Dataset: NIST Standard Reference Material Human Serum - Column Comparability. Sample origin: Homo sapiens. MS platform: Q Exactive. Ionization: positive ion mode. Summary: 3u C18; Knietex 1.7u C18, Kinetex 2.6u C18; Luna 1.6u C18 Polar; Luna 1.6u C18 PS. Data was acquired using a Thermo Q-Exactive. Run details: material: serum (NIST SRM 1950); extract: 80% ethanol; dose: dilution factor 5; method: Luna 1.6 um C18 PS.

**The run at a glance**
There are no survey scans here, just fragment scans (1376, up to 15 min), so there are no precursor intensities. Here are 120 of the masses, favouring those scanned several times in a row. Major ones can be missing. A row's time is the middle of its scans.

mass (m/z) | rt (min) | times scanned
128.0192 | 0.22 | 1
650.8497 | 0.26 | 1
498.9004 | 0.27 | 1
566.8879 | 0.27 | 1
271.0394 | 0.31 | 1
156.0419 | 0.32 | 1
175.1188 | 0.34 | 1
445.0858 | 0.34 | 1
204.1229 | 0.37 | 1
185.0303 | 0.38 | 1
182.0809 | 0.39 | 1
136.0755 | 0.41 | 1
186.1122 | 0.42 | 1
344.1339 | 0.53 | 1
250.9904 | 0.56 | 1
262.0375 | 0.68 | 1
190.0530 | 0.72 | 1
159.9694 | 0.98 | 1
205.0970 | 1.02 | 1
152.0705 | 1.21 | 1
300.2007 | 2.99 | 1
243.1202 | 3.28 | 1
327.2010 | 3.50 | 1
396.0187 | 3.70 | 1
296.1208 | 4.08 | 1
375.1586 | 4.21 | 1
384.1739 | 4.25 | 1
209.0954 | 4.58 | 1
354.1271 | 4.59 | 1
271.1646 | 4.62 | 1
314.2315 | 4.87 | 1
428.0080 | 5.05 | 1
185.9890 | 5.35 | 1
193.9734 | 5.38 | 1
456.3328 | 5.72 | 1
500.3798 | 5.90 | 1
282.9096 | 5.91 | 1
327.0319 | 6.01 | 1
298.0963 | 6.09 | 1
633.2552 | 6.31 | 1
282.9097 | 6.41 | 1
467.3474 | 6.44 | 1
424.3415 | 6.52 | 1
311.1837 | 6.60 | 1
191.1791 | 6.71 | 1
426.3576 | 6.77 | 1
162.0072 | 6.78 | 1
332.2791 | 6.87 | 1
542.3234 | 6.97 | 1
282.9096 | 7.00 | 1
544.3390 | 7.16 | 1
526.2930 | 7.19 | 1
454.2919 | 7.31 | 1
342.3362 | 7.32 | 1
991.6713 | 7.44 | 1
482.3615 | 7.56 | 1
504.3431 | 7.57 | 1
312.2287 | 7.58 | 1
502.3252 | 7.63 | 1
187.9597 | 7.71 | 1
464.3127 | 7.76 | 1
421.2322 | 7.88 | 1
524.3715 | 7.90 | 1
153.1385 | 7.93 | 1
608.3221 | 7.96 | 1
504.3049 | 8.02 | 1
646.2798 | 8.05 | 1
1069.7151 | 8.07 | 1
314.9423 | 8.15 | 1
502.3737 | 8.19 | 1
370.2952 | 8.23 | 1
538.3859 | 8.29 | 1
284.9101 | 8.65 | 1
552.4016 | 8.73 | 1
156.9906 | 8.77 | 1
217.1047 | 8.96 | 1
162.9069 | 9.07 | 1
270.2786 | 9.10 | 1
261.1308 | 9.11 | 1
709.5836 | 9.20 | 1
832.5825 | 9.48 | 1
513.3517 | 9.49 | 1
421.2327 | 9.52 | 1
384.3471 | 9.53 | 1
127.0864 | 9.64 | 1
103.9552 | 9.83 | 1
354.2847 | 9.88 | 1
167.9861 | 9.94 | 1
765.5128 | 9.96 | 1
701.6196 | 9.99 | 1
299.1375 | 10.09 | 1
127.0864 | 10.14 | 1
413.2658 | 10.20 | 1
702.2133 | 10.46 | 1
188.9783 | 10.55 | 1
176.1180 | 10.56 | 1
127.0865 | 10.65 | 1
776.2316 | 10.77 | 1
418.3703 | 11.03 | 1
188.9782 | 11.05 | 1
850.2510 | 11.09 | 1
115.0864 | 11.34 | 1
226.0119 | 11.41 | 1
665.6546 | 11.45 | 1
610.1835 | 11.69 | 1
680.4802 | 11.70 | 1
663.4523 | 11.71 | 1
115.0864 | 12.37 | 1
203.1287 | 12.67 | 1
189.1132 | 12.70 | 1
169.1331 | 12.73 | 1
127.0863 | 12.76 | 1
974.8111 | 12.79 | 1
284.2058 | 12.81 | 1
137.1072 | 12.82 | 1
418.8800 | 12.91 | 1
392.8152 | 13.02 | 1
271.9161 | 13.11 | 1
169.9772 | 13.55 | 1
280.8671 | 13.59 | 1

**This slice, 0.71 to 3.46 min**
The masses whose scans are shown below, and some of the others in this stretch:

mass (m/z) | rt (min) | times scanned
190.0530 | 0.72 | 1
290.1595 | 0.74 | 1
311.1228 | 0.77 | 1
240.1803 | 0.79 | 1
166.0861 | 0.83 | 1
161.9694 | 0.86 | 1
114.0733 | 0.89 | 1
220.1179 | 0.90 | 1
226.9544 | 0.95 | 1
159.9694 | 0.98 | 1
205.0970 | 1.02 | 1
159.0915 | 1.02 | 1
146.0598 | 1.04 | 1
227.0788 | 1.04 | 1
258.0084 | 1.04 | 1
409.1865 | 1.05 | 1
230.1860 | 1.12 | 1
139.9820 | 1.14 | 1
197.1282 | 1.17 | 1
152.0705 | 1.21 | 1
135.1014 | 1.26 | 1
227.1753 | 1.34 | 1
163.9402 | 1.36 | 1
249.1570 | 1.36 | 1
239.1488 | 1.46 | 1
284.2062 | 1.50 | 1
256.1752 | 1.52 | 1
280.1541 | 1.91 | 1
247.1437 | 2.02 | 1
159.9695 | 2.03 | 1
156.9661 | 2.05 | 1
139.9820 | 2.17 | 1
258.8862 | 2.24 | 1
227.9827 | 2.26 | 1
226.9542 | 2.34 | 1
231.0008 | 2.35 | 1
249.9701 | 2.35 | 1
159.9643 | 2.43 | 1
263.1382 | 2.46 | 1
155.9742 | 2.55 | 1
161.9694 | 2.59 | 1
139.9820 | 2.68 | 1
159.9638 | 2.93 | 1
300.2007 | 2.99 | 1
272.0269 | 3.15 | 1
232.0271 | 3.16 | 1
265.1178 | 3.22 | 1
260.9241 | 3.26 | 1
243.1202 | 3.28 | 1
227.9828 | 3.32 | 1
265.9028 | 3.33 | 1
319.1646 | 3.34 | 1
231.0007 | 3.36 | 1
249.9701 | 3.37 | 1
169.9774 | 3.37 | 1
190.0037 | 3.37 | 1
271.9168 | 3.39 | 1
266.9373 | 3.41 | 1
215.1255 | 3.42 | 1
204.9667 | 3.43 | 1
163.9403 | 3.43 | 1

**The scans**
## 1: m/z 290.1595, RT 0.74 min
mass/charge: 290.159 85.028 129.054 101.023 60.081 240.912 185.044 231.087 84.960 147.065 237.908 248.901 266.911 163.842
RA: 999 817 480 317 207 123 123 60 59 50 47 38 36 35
Lipid: CAR 6:1;O2 (C13H23NO6, [M+H]+).
Fragment ions:
- 60.081 C3H10N+
- 85.028 C4H5O2+
- 101.023 C4H5O3+
- 129.054 C6H9O3+
- 147.065 C6H11O4+
- 231.087 C10H15O6+ loss of C3H9N
- 290.159 precursor

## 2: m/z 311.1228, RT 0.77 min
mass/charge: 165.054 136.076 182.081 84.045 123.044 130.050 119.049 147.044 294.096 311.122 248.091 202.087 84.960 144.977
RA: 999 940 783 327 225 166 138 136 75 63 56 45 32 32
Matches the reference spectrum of Glutamyltyrosine. Formula C14H18N2O6, ion [M+H]+, structure c1cc(O)ccc1CC(N=C(O)CCC(N)C(=O)O)C(=O)O. Class: Organic acids and derivatives / Carboxylic acids and derivatives.
Fragment ions:
- 84.045 C4H6NO+
- 119.049 C8H7O+
- 123.044 C7H7O2+
- 130.050 C5H8NO3+
- 136.076 C8H10NO+ tyrosine immonium
- 147.044 C9H7O2+
- 165.054 C9H9O3+ (piece *C(Cc1ccc(O)cc1)C(=O)O)
- 182.081 C9H12NO3+
- 202.087 C12H12NO2+
- 248.091 C13H14NO4+ loss of CH5NO2
- 294.096 C14H16NO6+ loss of NH3
- 311.122 precursor

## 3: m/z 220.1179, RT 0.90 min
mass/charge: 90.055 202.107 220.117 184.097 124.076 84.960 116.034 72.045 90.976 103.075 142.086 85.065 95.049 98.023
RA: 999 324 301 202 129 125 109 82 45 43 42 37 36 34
[M+H]+ of pantothenic acid (C9H17NO5); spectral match. CC(C)(CO)C(O)C(=O)NCCC(=O)O A positional isomer or stereoisomer could give the same spectrum.
Fragment ions:
- 72.045 C3H6NO+
- 85.065 C5H9O+
- 90.055 C3H8NO2+
- 95.049 C6H7O+
- 98.023 C4H4NO2+
- 103.075 C5H11O2+ (piece *C(O)C(C)(C)CO)
- 116.034 C4H6NO3+ (piece *C(=O)NCCC(=O)O)
- 124.076 C7H10NO+
- 142.086 C7H12NO2+ loss of C2H6O3
- 184.097 C9H14NO3+ loss of 2 H2O
- 202.107 C9H16NO4+ loss of H2O
- 220.117 precursor

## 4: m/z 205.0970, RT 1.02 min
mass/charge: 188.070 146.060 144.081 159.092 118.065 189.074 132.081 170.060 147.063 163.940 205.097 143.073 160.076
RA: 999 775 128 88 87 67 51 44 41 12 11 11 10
[M+H]+ of Tryptophan (C11H12N2O2); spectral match. NC(Cc1c[nH]c2ccccc12)C(=O)O Alternative with the same formula: O=C(O)CNCc1c[nH]c2ccccc12.
Fragment ions:
- 118.065 C8H8N+ loss of C3H5NO2
- 132.081 C9H10N+ loss of C2H3NO2
- 144.081 C10H10N+ loss of CH3NO2
- 146.060 C9H8NO+ loss of C2H5NO
- 159.092 C10H11N2+ loss of CH2O2
- 160.076 C10H10NO+ loss of CH3NO
- 170.060 C11H8NO+ loss of H2O + NH3
- 188.070 C11H10NO2+ loss of NH3
- 205.097 precursor

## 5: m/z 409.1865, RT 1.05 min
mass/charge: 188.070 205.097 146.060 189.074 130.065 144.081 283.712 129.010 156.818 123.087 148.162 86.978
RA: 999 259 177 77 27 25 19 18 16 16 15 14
Elutes with scan 4, and the two masses fit one molecule, C11H12N2O2, as [M+H]+ there and [2M+H]+ here. So this ion is probably C22H25N4O4+.
Fragment ions:
- 146.060 C9H8NO+
- 188.070 C11H10NO2+
- 205.097 C11H13N2O2+

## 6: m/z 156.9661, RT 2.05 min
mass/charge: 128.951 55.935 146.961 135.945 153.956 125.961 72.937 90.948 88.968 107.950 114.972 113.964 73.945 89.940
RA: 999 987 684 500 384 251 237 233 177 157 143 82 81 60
Likely inorganic or metal-containing ion. (p = 0.80)

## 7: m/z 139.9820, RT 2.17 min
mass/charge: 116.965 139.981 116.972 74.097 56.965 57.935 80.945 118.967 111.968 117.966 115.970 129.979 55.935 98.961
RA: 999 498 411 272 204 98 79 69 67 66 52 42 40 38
Likely inorganic or metal-containing ion. (p = 0.80)

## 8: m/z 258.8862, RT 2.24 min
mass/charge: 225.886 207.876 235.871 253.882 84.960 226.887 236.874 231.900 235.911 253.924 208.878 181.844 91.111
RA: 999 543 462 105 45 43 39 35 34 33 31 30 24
Likely inorganic or metal-containing ion. (p = 0.80)

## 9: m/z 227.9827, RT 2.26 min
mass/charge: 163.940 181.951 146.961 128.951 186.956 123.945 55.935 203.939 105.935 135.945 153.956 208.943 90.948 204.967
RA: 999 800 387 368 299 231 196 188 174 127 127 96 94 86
Likely inorganic or metal-containing ion. (p = 0.80)

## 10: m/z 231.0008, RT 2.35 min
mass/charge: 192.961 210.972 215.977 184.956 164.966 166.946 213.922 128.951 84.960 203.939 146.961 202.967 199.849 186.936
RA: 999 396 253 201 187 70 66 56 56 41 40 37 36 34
Likely inorganic or metal-containing ion. (p = 0.80)

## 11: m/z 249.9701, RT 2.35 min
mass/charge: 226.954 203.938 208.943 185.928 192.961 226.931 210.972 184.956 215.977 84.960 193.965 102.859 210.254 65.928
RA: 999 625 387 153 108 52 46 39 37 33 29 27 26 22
Likely inorganic or metal-containing ion. (p = 0.80)

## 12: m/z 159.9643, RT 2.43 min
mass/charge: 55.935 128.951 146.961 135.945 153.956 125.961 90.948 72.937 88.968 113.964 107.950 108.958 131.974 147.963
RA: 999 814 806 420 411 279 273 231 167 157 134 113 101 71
Likely inorganic or metal-containing ion. (p = 0.80)

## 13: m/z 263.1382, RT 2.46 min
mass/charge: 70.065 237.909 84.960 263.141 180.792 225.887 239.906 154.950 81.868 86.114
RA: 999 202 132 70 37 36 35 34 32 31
Ranked ion formulas (unconfirmed): C14H19N2O3+, score 0.15. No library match.

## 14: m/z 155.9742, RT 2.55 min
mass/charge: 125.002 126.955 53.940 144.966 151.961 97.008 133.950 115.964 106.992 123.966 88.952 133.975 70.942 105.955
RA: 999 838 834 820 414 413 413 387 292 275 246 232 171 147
Likely inorganic or metal-containing ion. (p = 0.80)

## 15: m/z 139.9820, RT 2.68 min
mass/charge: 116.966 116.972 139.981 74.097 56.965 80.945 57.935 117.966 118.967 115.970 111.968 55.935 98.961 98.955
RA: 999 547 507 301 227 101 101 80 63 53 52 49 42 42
Likely inorganic or metal-containing ion. (p = 0.80)

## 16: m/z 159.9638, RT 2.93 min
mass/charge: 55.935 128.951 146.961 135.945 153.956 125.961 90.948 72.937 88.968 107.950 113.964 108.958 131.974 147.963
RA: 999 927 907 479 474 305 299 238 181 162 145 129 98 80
Likely inorganic or metal-containing ion. (p = 0.80)

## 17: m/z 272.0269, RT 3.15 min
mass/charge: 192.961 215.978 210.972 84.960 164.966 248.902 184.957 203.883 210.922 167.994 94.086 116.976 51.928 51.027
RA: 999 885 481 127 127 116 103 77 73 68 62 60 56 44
Likely inorganic or metal-containing ion. (p = 0.80)

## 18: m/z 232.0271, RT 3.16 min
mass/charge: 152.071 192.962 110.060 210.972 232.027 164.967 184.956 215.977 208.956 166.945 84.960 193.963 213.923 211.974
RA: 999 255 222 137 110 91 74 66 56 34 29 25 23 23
Tentatively Paracetamol sulfate, CC(=O)Nc1ccc(OS(=O)(=O)O)cc1 (C8H9NO5S, [M+H]+). This ion alone may not settle the call. (p = 0.57).
Fragment ions:
- 110.060 C6H8NO+
- 152.071 C8H10NO2+ loss of SO3
- 232.027 precursor

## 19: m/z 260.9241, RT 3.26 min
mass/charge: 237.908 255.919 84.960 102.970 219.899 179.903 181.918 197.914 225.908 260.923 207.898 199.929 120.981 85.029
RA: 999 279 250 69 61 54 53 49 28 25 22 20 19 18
Likely inorganic or metal-containing ion. (p = 0.80)

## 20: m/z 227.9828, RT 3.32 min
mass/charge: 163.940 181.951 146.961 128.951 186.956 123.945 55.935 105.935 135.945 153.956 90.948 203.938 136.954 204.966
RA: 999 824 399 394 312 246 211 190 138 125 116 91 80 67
Likely inorganic or metal-containing ion. (p = 0.80)

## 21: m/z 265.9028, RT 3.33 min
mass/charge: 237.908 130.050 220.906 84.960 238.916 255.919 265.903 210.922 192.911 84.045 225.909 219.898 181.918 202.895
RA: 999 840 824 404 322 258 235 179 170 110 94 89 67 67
Likely inorganic or metal-containing ion. (p = 0.80)

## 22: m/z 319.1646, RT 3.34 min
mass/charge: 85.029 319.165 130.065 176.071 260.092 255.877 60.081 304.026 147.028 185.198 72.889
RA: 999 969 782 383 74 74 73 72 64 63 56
[M+H]+ of C17H22N2O4, probably C[N+](C)(C)CC(CC(=O)[O-])OC(=O)Cc1c[nH]c2ccccc12. (p = 0.71).
Candidates for C17H22N2O4 [M+H]+, with the chance of each:
- C[N+](C)(C)CC(CC(=O)[O-])OC(=O)Cc1c[nH]c2ccccc12: 0.71
- none of these: 0.29
Fragment ions:
- 60.081 C3H10N+ protonated trimethylamine
- 85.029 C4H5O2+ acylcarnitine marker
- 130.065 C9H8N+ indolylmethyl (quinolinium)
- 176.071 C10H10NO2+ (piece *OC(=O)Cc1c[nH]c2ccccc12)
- 260.092 C14H14NO4+ loss of C3H9N
- 319.165 precursor

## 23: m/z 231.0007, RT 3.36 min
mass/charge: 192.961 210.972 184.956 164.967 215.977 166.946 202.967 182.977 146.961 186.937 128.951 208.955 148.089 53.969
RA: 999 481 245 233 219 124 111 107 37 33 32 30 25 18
Likely inorganic or metal-containing ion. (p = 0.80)

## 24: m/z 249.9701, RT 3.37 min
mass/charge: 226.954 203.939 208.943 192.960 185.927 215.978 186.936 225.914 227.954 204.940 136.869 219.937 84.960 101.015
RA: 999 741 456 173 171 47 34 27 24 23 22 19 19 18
Likely inorganic or metal-containing ion. (p = 0.80)

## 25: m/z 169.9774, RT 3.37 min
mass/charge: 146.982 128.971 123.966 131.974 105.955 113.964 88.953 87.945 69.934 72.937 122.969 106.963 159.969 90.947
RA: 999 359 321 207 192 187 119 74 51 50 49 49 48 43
Likely inorganic or metal-containing ion. (p = 0.80)

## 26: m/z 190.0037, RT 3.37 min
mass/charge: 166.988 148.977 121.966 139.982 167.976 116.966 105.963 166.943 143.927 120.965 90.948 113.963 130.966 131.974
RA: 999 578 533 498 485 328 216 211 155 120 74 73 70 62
Likely inorganic or metal-containing ion. (p = 0.80)

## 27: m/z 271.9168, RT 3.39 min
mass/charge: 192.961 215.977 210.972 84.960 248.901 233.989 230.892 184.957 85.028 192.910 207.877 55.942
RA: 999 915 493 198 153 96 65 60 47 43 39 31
Likely inorganic or metal-containing ion. (p = 0.80)

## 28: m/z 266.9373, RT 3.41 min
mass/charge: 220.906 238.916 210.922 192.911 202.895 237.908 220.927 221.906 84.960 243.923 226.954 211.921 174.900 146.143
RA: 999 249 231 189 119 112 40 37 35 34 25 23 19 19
Likely inorganic or metal-containing ion. (p = 0.80)

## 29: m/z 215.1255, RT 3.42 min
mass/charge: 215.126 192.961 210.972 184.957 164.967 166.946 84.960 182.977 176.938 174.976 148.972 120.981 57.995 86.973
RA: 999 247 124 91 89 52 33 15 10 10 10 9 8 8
Likely inorganic or metal-containing ion. (p = 0.80)

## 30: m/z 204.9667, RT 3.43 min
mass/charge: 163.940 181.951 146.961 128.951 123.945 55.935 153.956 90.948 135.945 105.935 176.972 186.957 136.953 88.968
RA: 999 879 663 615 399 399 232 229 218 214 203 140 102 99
Likely inorganic or metal-containing ion. (p = 0.80)

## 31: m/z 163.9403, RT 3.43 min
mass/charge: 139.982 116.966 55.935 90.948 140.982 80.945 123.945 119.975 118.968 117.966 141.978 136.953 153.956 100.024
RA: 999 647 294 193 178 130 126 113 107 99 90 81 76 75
Likely inorganic or metal-containing ion. (p = 0.80)

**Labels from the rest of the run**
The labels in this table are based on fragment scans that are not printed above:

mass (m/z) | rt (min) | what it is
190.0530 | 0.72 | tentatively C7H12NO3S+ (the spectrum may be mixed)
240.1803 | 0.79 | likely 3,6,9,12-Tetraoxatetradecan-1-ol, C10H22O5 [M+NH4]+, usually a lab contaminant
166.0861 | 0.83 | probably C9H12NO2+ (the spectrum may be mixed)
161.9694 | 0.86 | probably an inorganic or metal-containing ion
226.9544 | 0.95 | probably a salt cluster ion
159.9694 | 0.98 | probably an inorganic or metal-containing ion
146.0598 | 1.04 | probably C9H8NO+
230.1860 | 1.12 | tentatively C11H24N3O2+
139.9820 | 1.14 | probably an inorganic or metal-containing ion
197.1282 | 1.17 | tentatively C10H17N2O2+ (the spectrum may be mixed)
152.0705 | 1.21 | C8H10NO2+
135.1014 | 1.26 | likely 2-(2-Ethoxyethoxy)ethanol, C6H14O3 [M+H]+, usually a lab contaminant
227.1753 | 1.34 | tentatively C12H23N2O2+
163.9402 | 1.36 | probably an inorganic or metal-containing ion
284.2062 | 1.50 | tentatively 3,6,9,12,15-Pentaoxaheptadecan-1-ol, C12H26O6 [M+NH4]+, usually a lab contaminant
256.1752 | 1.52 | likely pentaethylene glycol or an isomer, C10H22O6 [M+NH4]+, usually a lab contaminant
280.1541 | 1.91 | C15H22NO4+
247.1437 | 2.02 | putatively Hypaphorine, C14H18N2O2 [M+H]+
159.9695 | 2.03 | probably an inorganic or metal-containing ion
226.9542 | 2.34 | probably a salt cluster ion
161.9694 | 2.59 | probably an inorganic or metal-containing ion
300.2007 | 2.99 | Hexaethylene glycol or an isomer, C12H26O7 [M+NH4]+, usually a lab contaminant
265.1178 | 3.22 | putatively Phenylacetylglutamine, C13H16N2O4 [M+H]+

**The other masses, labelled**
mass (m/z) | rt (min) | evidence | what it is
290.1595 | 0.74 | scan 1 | CAR 6:1;O2, C13H23NO6 [M+H]+
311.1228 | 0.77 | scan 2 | putatively Glutamyltyrosine, C14H18N2O6 [M+H]+
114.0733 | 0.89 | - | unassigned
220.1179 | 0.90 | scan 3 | putatively pantothenic acid, C9H17NO5 [M+H]+
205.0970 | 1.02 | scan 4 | putatively Tryptophan or an isomer, C11H12N2O2 [M+H]+
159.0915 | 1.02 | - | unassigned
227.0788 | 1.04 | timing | probably [M+Na]+ of the molecule that gives 205.0970 (putatively Tryptophan or an isomer)
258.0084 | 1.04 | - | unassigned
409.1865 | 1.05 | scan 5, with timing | probably [2M+H]+ of the molecule that gives 205.0970 (putatively Tryptophan or an isomer)
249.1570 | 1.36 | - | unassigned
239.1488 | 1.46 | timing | probably [M+H]+ of the molecule that gives 256.1752 (likely pentaethylene glycol or an isomer), usually a lab contaminant
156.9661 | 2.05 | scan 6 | probably an inorganic or metal-containing ion
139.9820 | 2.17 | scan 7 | probably an inorganic or metal-containing ion
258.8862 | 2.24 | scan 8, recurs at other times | probably an inorganic or metal-containing ion (perhaps background, or a peak's tail)
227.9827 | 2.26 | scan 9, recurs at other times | probably an inorganic or metal-containing ion (perhaps background, or a peak's tail)
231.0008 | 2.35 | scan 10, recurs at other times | probably an inorganic or metal-containing ion (perhaps background, or a peak's tail)
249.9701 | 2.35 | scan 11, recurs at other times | probably an inorganic or metal-containing ion (perhaps background, or a peak's tail)
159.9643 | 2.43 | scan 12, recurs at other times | probably an inorganic or metal-containing ion (perhaps background, or a peak's tail)
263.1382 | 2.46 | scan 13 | unassigned
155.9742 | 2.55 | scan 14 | probably an inorganic or metal-containing ion
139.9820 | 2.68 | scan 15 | probably an inorganic or metal-containing ion
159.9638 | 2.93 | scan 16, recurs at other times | probably an inorganic or metal-containing ion (perhaps background, or a peak's tail)
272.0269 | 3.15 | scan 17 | probably an inorganic or metal-containing ion
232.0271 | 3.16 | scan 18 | tentatively Paracetamol sulfate, C8H9NO5S [M+H]+
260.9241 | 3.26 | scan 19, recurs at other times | probably an inorganic or metal-containing ion (perhaps background, or a peak's tail)
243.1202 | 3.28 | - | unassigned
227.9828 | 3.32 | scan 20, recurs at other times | probably an inorganic or metal-containing ion (perhaps background, or a peak's tail)
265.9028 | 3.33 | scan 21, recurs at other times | probably an inorganic or metal-containing ion (perhaps background, or a peak's tail)
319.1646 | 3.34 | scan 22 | likely C[N+](C)(C)CC(CC(=O)[O-])OC(=O)Cc1c[nH]c2ccccc12, C17H22N2O4 [M+H]+
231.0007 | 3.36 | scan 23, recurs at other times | probably an inorganic or metal-containing ion (perhaps background, or a peak's tail)
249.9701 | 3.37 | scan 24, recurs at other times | probably an inorganic or metal-containing ion (perhaps background, or a peak's tail)
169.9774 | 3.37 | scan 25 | probably an inorganic or metal-containing ion
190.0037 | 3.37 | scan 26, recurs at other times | probably an inorganic or metal-containing ion (perhaps background, or a peak's tail)
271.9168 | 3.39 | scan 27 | probably an inorganic or metal-containing ion
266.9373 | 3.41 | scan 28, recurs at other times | probably an inorganic or metal-containing ion (perhaps background, or a peak's tail)
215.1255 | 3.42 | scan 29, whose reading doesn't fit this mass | unassigned
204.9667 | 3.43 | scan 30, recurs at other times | probably an inorganic or metal-containing ion (perhaps background, or a peak's tail)
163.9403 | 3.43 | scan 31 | probably an inorganic or metal-containing ion

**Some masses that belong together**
- At 1.02 min, 3 masses probably come from one molecule, putatively Tryptophan or an isomer (C11H12N2O2): 205.0970 [M+H]+, 227.0788 [M+Na]+ and 409.1865 [2M+H]+.
- At 1.52 min, 2 masses probably come from one molecule, likely pentaethylene glycol or an isomer (C10H22O6), usually a lab contaminant: 256.1752 [M+NH4]+ and 239.1488 [M+H]+.